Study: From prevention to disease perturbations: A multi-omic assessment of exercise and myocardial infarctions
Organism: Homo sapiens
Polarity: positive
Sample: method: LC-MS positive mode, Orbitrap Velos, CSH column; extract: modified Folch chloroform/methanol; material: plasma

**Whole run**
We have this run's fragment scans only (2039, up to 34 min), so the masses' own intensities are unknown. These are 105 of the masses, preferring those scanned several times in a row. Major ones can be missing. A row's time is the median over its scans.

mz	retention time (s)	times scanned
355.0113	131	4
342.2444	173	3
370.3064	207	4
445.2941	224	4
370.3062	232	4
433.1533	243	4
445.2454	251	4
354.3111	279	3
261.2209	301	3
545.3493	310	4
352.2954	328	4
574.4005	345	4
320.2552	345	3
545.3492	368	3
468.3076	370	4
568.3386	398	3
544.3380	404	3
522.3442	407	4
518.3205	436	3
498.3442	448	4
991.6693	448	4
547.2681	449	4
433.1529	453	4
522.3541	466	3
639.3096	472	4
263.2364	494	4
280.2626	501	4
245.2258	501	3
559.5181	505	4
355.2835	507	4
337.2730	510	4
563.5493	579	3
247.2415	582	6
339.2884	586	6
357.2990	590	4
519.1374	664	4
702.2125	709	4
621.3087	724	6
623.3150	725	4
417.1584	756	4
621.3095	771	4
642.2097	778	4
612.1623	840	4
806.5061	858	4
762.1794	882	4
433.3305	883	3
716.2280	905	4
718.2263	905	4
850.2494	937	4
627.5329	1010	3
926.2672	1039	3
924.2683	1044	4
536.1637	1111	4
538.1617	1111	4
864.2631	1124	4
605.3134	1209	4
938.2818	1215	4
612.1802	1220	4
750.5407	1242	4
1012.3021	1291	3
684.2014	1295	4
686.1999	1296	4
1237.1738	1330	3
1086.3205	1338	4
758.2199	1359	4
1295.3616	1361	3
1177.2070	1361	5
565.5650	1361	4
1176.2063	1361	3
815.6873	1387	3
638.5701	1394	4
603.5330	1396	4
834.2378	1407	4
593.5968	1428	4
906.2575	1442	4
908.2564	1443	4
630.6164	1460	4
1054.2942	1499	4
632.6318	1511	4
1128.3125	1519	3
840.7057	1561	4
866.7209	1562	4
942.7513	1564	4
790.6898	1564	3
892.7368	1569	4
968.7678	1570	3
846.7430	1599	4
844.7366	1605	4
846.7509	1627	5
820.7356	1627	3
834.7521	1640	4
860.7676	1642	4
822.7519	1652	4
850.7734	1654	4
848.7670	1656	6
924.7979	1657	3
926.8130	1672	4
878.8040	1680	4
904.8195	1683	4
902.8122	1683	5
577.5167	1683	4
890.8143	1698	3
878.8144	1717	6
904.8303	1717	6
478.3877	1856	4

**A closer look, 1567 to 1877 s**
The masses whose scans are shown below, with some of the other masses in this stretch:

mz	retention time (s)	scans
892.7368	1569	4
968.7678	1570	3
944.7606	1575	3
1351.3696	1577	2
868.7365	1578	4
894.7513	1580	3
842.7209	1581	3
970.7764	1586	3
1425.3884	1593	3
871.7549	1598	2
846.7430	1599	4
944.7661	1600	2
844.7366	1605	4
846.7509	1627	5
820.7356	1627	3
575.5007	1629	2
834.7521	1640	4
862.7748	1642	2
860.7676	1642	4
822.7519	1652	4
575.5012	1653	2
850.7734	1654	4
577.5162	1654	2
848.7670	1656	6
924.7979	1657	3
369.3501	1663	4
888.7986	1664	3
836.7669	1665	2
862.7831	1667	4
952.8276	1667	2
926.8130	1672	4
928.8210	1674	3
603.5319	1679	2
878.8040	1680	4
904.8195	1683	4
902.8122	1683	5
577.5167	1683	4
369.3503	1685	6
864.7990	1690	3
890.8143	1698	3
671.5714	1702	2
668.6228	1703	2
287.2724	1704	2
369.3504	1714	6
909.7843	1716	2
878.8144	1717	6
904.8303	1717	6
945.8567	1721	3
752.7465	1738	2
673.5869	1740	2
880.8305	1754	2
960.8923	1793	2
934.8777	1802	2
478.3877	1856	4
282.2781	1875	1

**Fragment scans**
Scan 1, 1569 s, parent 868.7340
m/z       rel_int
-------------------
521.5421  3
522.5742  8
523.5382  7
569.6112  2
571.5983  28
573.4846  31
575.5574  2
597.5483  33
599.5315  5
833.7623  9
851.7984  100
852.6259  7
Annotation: Ion formula probably C55H98NO6+. A better scan would help confirm this. Much of the strong signal is not assigned to this ion.

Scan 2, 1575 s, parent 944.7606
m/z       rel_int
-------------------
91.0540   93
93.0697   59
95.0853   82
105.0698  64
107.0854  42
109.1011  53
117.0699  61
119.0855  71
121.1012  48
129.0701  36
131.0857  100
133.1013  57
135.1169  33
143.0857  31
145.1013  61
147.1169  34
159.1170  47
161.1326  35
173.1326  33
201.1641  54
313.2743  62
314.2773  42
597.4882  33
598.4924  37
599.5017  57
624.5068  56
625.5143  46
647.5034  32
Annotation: Ion formula probably C61H100NO6+.

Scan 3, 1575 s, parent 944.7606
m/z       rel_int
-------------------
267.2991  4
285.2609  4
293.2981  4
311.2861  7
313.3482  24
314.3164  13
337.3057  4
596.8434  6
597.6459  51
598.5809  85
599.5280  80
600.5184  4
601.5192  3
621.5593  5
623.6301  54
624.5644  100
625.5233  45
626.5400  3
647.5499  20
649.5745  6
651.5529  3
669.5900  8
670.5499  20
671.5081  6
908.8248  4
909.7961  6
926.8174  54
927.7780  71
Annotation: Ion formula probably C61H100NO6+. What was isolated is the M+2 isotope of that ion.

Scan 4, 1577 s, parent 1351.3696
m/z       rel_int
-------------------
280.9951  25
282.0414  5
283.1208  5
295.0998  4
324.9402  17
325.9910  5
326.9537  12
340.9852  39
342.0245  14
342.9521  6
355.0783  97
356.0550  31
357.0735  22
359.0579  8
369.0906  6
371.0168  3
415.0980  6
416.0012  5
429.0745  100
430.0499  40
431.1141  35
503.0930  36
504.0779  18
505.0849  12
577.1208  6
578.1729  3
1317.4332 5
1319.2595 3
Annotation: Reads as siloxane background ion. A better scan would help confirm this.

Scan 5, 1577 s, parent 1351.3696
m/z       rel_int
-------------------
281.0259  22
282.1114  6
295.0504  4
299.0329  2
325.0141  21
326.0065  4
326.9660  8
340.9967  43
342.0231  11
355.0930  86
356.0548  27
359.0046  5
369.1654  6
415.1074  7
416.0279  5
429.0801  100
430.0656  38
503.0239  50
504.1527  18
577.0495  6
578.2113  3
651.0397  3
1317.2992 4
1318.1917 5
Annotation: Reads as siloxane background ion. A better scan would help confirm this.

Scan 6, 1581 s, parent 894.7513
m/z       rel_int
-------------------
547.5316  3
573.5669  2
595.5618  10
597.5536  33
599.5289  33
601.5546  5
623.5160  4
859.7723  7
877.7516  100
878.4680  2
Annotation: Ion formula probably C57H100NO6+.
Fragment ions: 599.5289 C39H69NO3+• | 601.5546 C40H73O3+ | 877.7516 C57H99NO5+•

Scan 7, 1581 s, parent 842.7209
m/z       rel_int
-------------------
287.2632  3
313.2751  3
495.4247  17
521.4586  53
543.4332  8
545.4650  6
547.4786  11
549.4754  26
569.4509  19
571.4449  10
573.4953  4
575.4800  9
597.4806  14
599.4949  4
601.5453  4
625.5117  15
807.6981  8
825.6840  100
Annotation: Composition C53H96NO6+; not identified further.

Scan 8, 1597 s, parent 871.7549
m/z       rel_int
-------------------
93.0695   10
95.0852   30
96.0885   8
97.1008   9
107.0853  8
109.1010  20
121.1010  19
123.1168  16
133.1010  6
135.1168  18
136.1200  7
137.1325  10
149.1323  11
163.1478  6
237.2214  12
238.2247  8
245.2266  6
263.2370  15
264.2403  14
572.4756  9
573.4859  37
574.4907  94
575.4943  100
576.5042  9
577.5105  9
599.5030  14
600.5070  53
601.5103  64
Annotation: Composition C55H100NO6+; not identified further. What was isolated is the M+1 isotope of that ion.

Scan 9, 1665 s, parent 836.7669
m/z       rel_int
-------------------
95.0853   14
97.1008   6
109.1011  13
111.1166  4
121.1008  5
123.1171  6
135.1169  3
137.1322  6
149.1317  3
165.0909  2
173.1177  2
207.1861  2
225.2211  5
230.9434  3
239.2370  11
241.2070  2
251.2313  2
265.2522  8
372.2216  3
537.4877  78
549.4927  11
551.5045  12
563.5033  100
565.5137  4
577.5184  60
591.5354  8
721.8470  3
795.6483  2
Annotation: Lipid: TG 49:1 (C52H98O6, [M+NH4]+). Sum composition; the individual chains are not resolved.
Fragment ions: 95.0853 C7H11+ | 97.1008 C7H13+ | 109.1011 C8H13+ | 121.1008 C9H13+ | 123.1171 C9H15+ | 137.1322 C10H17+ | 225.2211 C15H29O+ | 239.2370 C16H31O+ | 265.2522 C18H33O+ | 537.4877 C34H65O4+ | 551.5045 C35H67O4+ | 563.5033 C36H67O4+ | 577.5184 C37H69O4+ | 591.5354 C38H71O4+

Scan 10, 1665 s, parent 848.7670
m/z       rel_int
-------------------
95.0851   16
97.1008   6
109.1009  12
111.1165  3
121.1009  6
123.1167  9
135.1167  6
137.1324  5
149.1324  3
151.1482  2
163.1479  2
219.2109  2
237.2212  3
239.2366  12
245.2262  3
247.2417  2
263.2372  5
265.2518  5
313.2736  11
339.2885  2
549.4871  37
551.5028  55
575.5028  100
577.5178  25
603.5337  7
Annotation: Level 3: TG 50:2 | C53H98O6 | [M+NH4]+.
Fragment ions: 95.0851 C7H11+ | 97.1008 C7H13+ | 109.1009 C8H13+ | 121.1009 C9H13+ | 123.1167 C9H15+ | 135.1167 C10H15+ | 137.1324 C10H17+ | 239.2366 C16H31O+ | 263.2372 C18H31O+ | 265.2518 C18H33O+ | 313.2736 C19H37O3+ | 549.4871 C35H65O4+ | 551.5028 C35H67O4+ | 575.5028 C37H67O4+ | 577.5178 C37H69O4+ | 603.5337 C39H71O4+

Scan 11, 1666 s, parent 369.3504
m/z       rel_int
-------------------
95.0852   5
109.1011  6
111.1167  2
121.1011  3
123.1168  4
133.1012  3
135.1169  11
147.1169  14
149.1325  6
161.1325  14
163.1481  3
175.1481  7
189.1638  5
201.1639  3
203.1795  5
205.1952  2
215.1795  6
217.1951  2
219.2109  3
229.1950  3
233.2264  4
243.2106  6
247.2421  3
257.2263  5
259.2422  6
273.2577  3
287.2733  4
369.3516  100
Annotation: Composition C27H45+; not identified further. Likely class: Steroids and steroid derivatives.
Fragment ions: 95.0852 C7H11+ | 109.1011 C8H13+ | 111.1167 C8H15+ | 121.1011 C9H13+ | 123.1168 C9H15+ | 133.1012 C10H13+ | 135.1169 C10H15+ | 147.1169 C11H15+ | 149.1325 C11H17+ | 161.1325 C12H17+ | 163.1481 C12H19+ | 175.1481 C13H19+ (loss of C14H26) | 189.1638 C14H21+ (loss of C13H24) | 201.1639 C15H21+ (loss of C12H24) | 203.1795 C15H23+ (loss of C12H22) | 205.1952 C15H25+ (loss of C12H20) | 215.1795 C16H23+ (loss of C11H22) | 217.1951 C16H25+ (loss of C11H20) | 219.2109 C16H27+ (loss of C11H18) | 229.1950 C17H25+ (loss of C10H20) | 233.2264 C17H29+ (loss of C10H16) | 243.2106 C18H27+ (loss of C9H18) | 247.2421 C18H31+ (loss of C9H14) | 257.2263 C19H29+ (loss of C8H16) | 259.2422 C19H31+ (loss of C8H14) | 273.2577 C20H33+ (loss of C7H12) | 287.2733 C21H35+ (loss of C6H10) | 369.3516 C27H45+ (precursor)

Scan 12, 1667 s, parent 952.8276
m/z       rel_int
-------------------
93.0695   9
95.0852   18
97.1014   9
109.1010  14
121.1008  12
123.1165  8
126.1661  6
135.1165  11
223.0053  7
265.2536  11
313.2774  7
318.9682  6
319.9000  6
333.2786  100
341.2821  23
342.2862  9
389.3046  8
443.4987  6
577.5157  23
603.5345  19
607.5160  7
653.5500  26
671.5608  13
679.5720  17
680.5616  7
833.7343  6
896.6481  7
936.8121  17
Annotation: [M+NH4]+ of TG 58:6, C61H106O6 (rule-based lipid annotation).
Fragment ions: 93.0695 C7H9+ | 95.0852 C7H11+ | 97.1014 C7H13+ | 109.1010 C8H13+ | 121.1008 C9H13+ | 123.1165 C9H15+ | 135.1165 C10H15+ | 333.2786 C22H37O2+ | 389.3046 C25H41O3+ | 603.5345 C39H71O4+ | 653.5500 C43H73O4+ | 671.5608 C43H75O5+ | 679.5720 C41H77NO6+• | 680.5616 C44H74NO4+ | 833.7343 C56H97O4+ (loss of C5H13NO2) | 936.8121 C61H108O6+•

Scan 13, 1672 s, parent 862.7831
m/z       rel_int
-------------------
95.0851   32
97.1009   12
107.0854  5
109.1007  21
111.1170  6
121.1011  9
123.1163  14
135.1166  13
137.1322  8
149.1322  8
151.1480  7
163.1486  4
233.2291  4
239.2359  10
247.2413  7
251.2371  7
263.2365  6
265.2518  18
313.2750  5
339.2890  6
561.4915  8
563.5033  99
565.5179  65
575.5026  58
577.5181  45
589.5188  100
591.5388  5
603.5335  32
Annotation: Level 3: TG 51:2 | C54H100O6 | [M+NH4]+.
Fragment ions: 95.0851 C7H11+ | 97.1009 C7H13+ | 107.0854 C8H11+ | 109.1007 C8H13+ | 111.1170 C8H15+ | 121.1011 C9H13+ | 123.1163 C9H15+ | 135.1166 C10H15+ | 137.1322 C10H17+ | 149.1322 C11H17+ | 151.1480 C11H19+ | 239.2359 C16H31O+ | 247.2413 C18H31+ | 251.2371 C17H31O+ | 263.2365 C18H31O+ | 265.2518 C18H33O+ | 339.2890 C21H39O3+ | 563.5033 C36H67O4+ | 565.5179 C36H69O4+ | 575.5026 C37H67O4+ | 577.5181 C37H69O4+ | 589.5188 C38H69O4+ | 603.5335 C39H71O4+

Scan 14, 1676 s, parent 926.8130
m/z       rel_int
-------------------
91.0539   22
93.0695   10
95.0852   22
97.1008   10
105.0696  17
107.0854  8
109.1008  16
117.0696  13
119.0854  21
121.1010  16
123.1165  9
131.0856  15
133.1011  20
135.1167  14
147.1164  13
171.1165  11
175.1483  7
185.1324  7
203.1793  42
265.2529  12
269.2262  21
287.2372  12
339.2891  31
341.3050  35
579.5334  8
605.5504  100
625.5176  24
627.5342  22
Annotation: Level 3: TG 56:5 | C59H104O6 | [M+NH4]+. Only the total of carbons and double bonds is known.
Fragment ions: 91.0539 C7H7+ | 93.0695 C7H9+ | 95.0852 C7H11+ | 97.1008 C7H13+ | 105.0696 C8H9+ | 107.0854 C8H11+ | 109.1008 C8H13+ | 117.0696 C9H9+ | 119.0854 C9H11+ | 121.1010 C9H13+ | 123.1165 C9H15+ | 131.0856 C10H11+ | 133.1011 C10H13+ | 135.1167 C10H15+ | 147.1164 C11H15+ | 171.1165 C13H15+ | 175.1483 C13H19+ | 185.1324 C14H17+ | 203.1793 C15H23+ | 265.2529 C18H33O+ | 269.2262 C20H29+ | 287.2372 C20H31O+ | 339.2891 C21H39O3+ | 341.3050 C21H41O3+ | 579.5334 C37H71O4+ | 605.5504 C39H73O4+ | 625.5176 C41H69O4+ | 627.5342 C41H71O4+

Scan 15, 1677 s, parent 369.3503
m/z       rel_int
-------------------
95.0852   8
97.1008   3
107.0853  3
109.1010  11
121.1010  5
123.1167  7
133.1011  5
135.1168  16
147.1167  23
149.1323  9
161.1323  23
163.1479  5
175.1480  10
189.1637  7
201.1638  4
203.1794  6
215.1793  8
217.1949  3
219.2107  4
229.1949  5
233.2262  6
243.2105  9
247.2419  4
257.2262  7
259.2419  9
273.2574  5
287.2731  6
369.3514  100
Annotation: Composition C27H45+; not identified further.
Fragment ions: 95.0852 C7H11+ | 97.1008 C7H13+ | 107.0853 C8H11+ | 109.1010 C8H13+ | 121.1010 C9H13+ | 123.1167 C9H15+ | 133.1011 C10H13+ | 135.1168 C10H15+ | 147.1167 C11H15+ | 149.1323 C11H17+ | 161.1323 C12H17+ | 163.1479 C12H19+ | 175.1480 C13H19+ (loss of C14H26) | 189.1637 C14H21+ (loss of C13H24) | 201.1638 C15H21+ (loss of C12H24) | 203.1794 C15H23+ (loss of C12H22) | 215.1793 C16H23+ (loss of C11H22) | 217.1949 C16H25+ (loss of C11H20) | 219.2107 C16H27+ (loss of C11H18) | 229.1949 C17H25+ (loss of C10H20) | 233.2262 C17H29+ (loss of C10H16) | 243.2105 C18H27+ (loss of C9H18) | 247.2419 C18H31+ (loss of C9H14) | 257.2262 C19H29+ (loss of C8H16) | 259.2419 C19H31+ (loss of C8H14) | 273.2574 C20H33+ (loss of C7H12) | 287.2731 C21H35+ (loss of C6H10) | 369.3514 C27H45+ (precursor)

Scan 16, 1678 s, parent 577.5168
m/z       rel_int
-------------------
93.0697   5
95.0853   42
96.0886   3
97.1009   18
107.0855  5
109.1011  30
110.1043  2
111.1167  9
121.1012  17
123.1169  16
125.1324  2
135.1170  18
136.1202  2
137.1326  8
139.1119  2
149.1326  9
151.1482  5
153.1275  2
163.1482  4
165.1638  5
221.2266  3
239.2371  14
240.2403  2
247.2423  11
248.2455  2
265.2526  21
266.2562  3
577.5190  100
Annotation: Composition C37H69O4+; not identified further. Likely class: Glycerolipids.
Fragment ions: 93.0697 C7H9+ | 95.0853 C7H11+ | 97.1009 C7H13+ | 107.0855 C8H11+ | 109.1011 C8H13+ | 111.1167 C8H15+ | 121.1012 C9H13+ | 123.1169 C9H15+ | 125.1324 C9H17+ | 135.1170 C10H15+ | 137.1326 C10H17+ | 139.1119 C9H15O+ | 149.1326 C11H17+ | 151.1482 C11H19+ | 153.1275 C10H17O+ | 163.1482 C12H19+ | 165.1638 C12H21+ | 221.2266 C16H29+ | 239.2371 C16H31O+ | 247.2423 C18H31+ | 265.2526 C18H33O+ | 577.5190 C37H69O4+ (precursor)

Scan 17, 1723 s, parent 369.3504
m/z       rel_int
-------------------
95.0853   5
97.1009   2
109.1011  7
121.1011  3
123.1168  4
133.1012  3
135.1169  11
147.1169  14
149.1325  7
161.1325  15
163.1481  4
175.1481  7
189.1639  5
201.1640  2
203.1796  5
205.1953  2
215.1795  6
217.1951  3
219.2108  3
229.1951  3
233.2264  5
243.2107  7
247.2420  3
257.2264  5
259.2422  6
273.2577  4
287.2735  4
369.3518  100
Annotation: Composition C27H45+; not identified further.
Fragment ions: 95.0853 C7H11+ | 97.1009 C7H13+ | 109.1011 C8H13+ | 121.1011 C9H13+ | 123.1168 C9H15+ | 133.1012 C10H13+ | 135.1169 C10H15+ | 147.1169 C11H15+ | 149.1325 C11H17+ | 161.1325 C12H17+ | 163.1481 C12H19+ | 175.1481 C13H19+ (loss of C14H26) | 189.1639 C14H21+ (loss of C13H24) | 201.1640 C15H21+ (loss of C12H24) | 203.1796 C15H23+ (loss of C12H22) | 205.1953 C15H25+ (loss of C12H20) | 215.1795 C16H23+ (loss of C11H22) | 217.1951 C16H25+ (loss of C11H20) | 219.2108 C16H27+ (loss of C11H18) | 229.1951 C17H25+ (loss of C10H20) | 233.2264 C17H29+ (loss of C10H16) | 243.2107 C18H27+ (loss of C9H18) | 247.2420 C18H31+ (loss of C9H14) | 257.2264 C19H29+ (loss of C8H16) | 259.2422 C19H31+ (loss of C8H14) | 273.2577 C20H33+ (loss of C7H12) | 287.2735 C21H35+ (loss of C6H10) | 369.3518 C27H45+ (precursor)

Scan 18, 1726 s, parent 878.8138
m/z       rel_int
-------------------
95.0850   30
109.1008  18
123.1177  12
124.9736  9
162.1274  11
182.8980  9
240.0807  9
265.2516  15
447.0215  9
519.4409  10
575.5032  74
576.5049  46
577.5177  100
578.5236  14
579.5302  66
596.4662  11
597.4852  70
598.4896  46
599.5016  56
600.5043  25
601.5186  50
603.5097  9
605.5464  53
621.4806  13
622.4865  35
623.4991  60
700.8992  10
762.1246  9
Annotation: Level 3: TG 52:1 | C55H104O6 | [M+NH4]+.
Fragment ions: 95.0850 C7H11+ | 109.1008 C8H13+ | 162.1274 C11H16N+ | 265.2516 C18H33O+ | 577.5177 C37H69O4+

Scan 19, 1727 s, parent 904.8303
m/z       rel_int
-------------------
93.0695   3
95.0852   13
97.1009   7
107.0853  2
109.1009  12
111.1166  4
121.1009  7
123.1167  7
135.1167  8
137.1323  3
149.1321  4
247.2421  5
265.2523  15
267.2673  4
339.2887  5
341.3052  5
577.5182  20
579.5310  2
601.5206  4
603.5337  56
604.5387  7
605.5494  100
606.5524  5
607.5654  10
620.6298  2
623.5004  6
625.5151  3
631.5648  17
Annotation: Level 3: TG 54:2 | C57H106O6 | [M+NH4]+.
Fragment ions: 95.0852 C7H11+ | 97.1009 C7H13+ | 109.1009 C8H13+ | 111.1166 C8H15+ | 121.1009 C9H13+ | 123.1167 C9H15+ | 135.1167 C10H15+ | 149.1321 C11H17+ | 247.2421 C18H31+ | 265.2523 C18H33O+ | 339.2887 C21H39O3+ | 341.3052 C21H41O3+ | 577.5182 C37H69O4+ | 603.5337 C39H71O4+ | 605.5494 C39H73O4+ | 607.5654 C39H75O4+ | 631.5648 C41H75O4+

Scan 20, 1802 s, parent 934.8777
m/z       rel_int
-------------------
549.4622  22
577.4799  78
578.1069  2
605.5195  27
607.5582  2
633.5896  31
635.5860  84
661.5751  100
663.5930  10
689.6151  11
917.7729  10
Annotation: Composition C59H116NO6+; not identified further. Much of the strong signal is not assigned to this ion.

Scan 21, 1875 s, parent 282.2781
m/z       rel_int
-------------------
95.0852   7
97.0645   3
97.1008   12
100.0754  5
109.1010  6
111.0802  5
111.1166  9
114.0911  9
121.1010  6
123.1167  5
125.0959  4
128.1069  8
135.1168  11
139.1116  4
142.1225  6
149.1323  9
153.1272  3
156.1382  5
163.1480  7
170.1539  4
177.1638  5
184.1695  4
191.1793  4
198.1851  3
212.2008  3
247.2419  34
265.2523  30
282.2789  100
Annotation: A weak lead: FA 18:1 amide, C18H35NO, [M+H]+.
Fragment ions: 95.0852 C7H11+ (loss of C11H25NO) | 97.0645 C6H9O+ (loss of C12H27N) | 97.1008 C7H13+ (loss of C11H23NO) | 100.0754 C5H10NO+ (loss of C13H26) | 109.1010 C8H13+ (loss of C10H23NO) | 111.0802 C7H11O+ (loss of C11H25N) | 111.1166 C8H15+ (loss of C10H21NO) | 114.0911 C6H12NO+ (loss of C12H24) | 121.1010 C9H13+ | 123.1167 C9H15+ (loss of C9H21NO) | 125.0959 C8H13O+ (loss of C10H23N) | 128.1069 C7H14NO+ (loss of C11H22) | 135.1168 C10H15+ | 139.1116 C9H15O+ (loss of C9H21N) | 142.1225 C8H16NO+ (loss of C10H20) | 149.1323 C11H17+ | 153.1272 C10H17O+ (loss of C8H19N) | 156.1382 C9H18NO+ (loss of C9H18) | 170.1539 C10H20NO+ (loss of C8H16) | 184.1695 C11H22NO+ (loss of C7H14) | 198.1851 C12H24NO+ (loss of C6H12) | 212.2008 C13H26NO+ (loss of C5H10) | 247.2419 C18H31+ (loss of H2O + NH3) | 265.2523 C18H33O+ (loss of NH3) | 282.2789 C18H36NO+ (precursor)

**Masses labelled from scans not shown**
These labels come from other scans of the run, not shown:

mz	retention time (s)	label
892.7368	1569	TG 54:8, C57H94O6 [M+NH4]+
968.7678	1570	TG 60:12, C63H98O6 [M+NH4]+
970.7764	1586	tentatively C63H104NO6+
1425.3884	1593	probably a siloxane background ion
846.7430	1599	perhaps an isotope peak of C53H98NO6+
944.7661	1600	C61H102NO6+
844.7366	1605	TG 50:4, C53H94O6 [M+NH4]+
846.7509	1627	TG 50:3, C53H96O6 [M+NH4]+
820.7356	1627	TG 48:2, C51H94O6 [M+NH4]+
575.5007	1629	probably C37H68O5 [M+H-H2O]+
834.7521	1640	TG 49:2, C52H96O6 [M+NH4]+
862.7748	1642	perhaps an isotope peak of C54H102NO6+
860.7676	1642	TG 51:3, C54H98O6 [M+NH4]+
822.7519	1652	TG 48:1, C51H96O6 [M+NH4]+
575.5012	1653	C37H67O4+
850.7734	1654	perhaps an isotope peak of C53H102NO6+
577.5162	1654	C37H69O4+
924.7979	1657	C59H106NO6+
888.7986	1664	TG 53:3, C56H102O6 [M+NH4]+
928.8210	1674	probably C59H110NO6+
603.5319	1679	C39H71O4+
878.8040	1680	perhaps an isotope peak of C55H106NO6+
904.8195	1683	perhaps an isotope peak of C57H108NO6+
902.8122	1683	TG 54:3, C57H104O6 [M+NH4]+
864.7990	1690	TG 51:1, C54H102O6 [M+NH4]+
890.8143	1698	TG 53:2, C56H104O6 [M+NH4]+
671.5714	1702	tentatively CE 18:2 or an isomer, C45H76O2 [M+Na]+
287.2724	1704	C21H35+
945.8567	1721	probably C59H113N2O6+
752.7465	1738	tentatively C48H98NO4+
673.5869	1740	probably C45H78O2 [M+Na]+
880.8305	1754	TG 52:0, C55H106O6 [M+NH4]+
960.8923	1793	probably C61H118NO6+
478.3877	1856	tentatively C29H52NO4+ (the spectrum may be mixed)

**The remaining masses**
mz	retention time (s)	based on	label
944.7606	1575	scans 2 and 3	perhaps an isotope peak of C61H100NO6+
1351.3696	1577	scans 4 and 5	probably a siloxane background ion
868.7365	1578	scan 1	tentatively C55H98NO6+ (the spectrum may be mixed)
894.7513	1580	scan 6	tentatively C57H100NO6+
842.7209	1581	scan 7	probably C53H96NO6+
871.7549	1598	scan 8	perhaps an isotope peak of C55H100NO6+
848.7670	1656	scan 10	TG 50:2, C53H98O6 [M+NH4]+
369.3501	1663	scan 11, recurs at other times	C27H45+ (perhaps background, or a peak's tail)
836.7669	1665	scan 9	TG 49:1, C52H98O6 [M+NH4]+
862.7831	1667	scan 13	TG 51:2, C54H100O6 [M+NH4]+
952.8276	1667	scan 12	TG 58:6, C61H106O6 [M+NH4]+
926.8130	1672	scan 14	TG 56:5, C59H104O6 [M+NH4]+
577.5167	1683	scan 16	C37H69O4+
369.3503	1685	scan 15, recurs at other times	C27H45+ (perhaps background, or a peak's tail)
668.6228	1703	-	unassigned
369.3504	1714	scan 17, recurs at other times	C27H45+ (perhaps background, or a peak's tail)
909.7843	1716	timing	probably [M+Na]+ of the molecule that gives 904.8303 (TG 54:2)
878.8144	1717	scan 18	TG 52:1, C55H104O6 [M+NH4]+
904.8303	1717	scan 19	TG 54:2, C57H106O6 [M+NH4]+
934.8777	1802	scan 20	probably C59H116NO6+ (the spectrum may be mixed)
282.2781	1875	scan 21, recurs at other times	tentatively FA 18:1 amide, C18H35NO [M+H]+, usually a lab contaminant (perhaps background, or a peak's tail)

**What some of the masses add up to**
- At 1717 s, 2 masses probably come from one molecule, TG 54:2 (C57H106O6): 904.8303 [M+NH4]+ and 909.7843 [M+Na]+.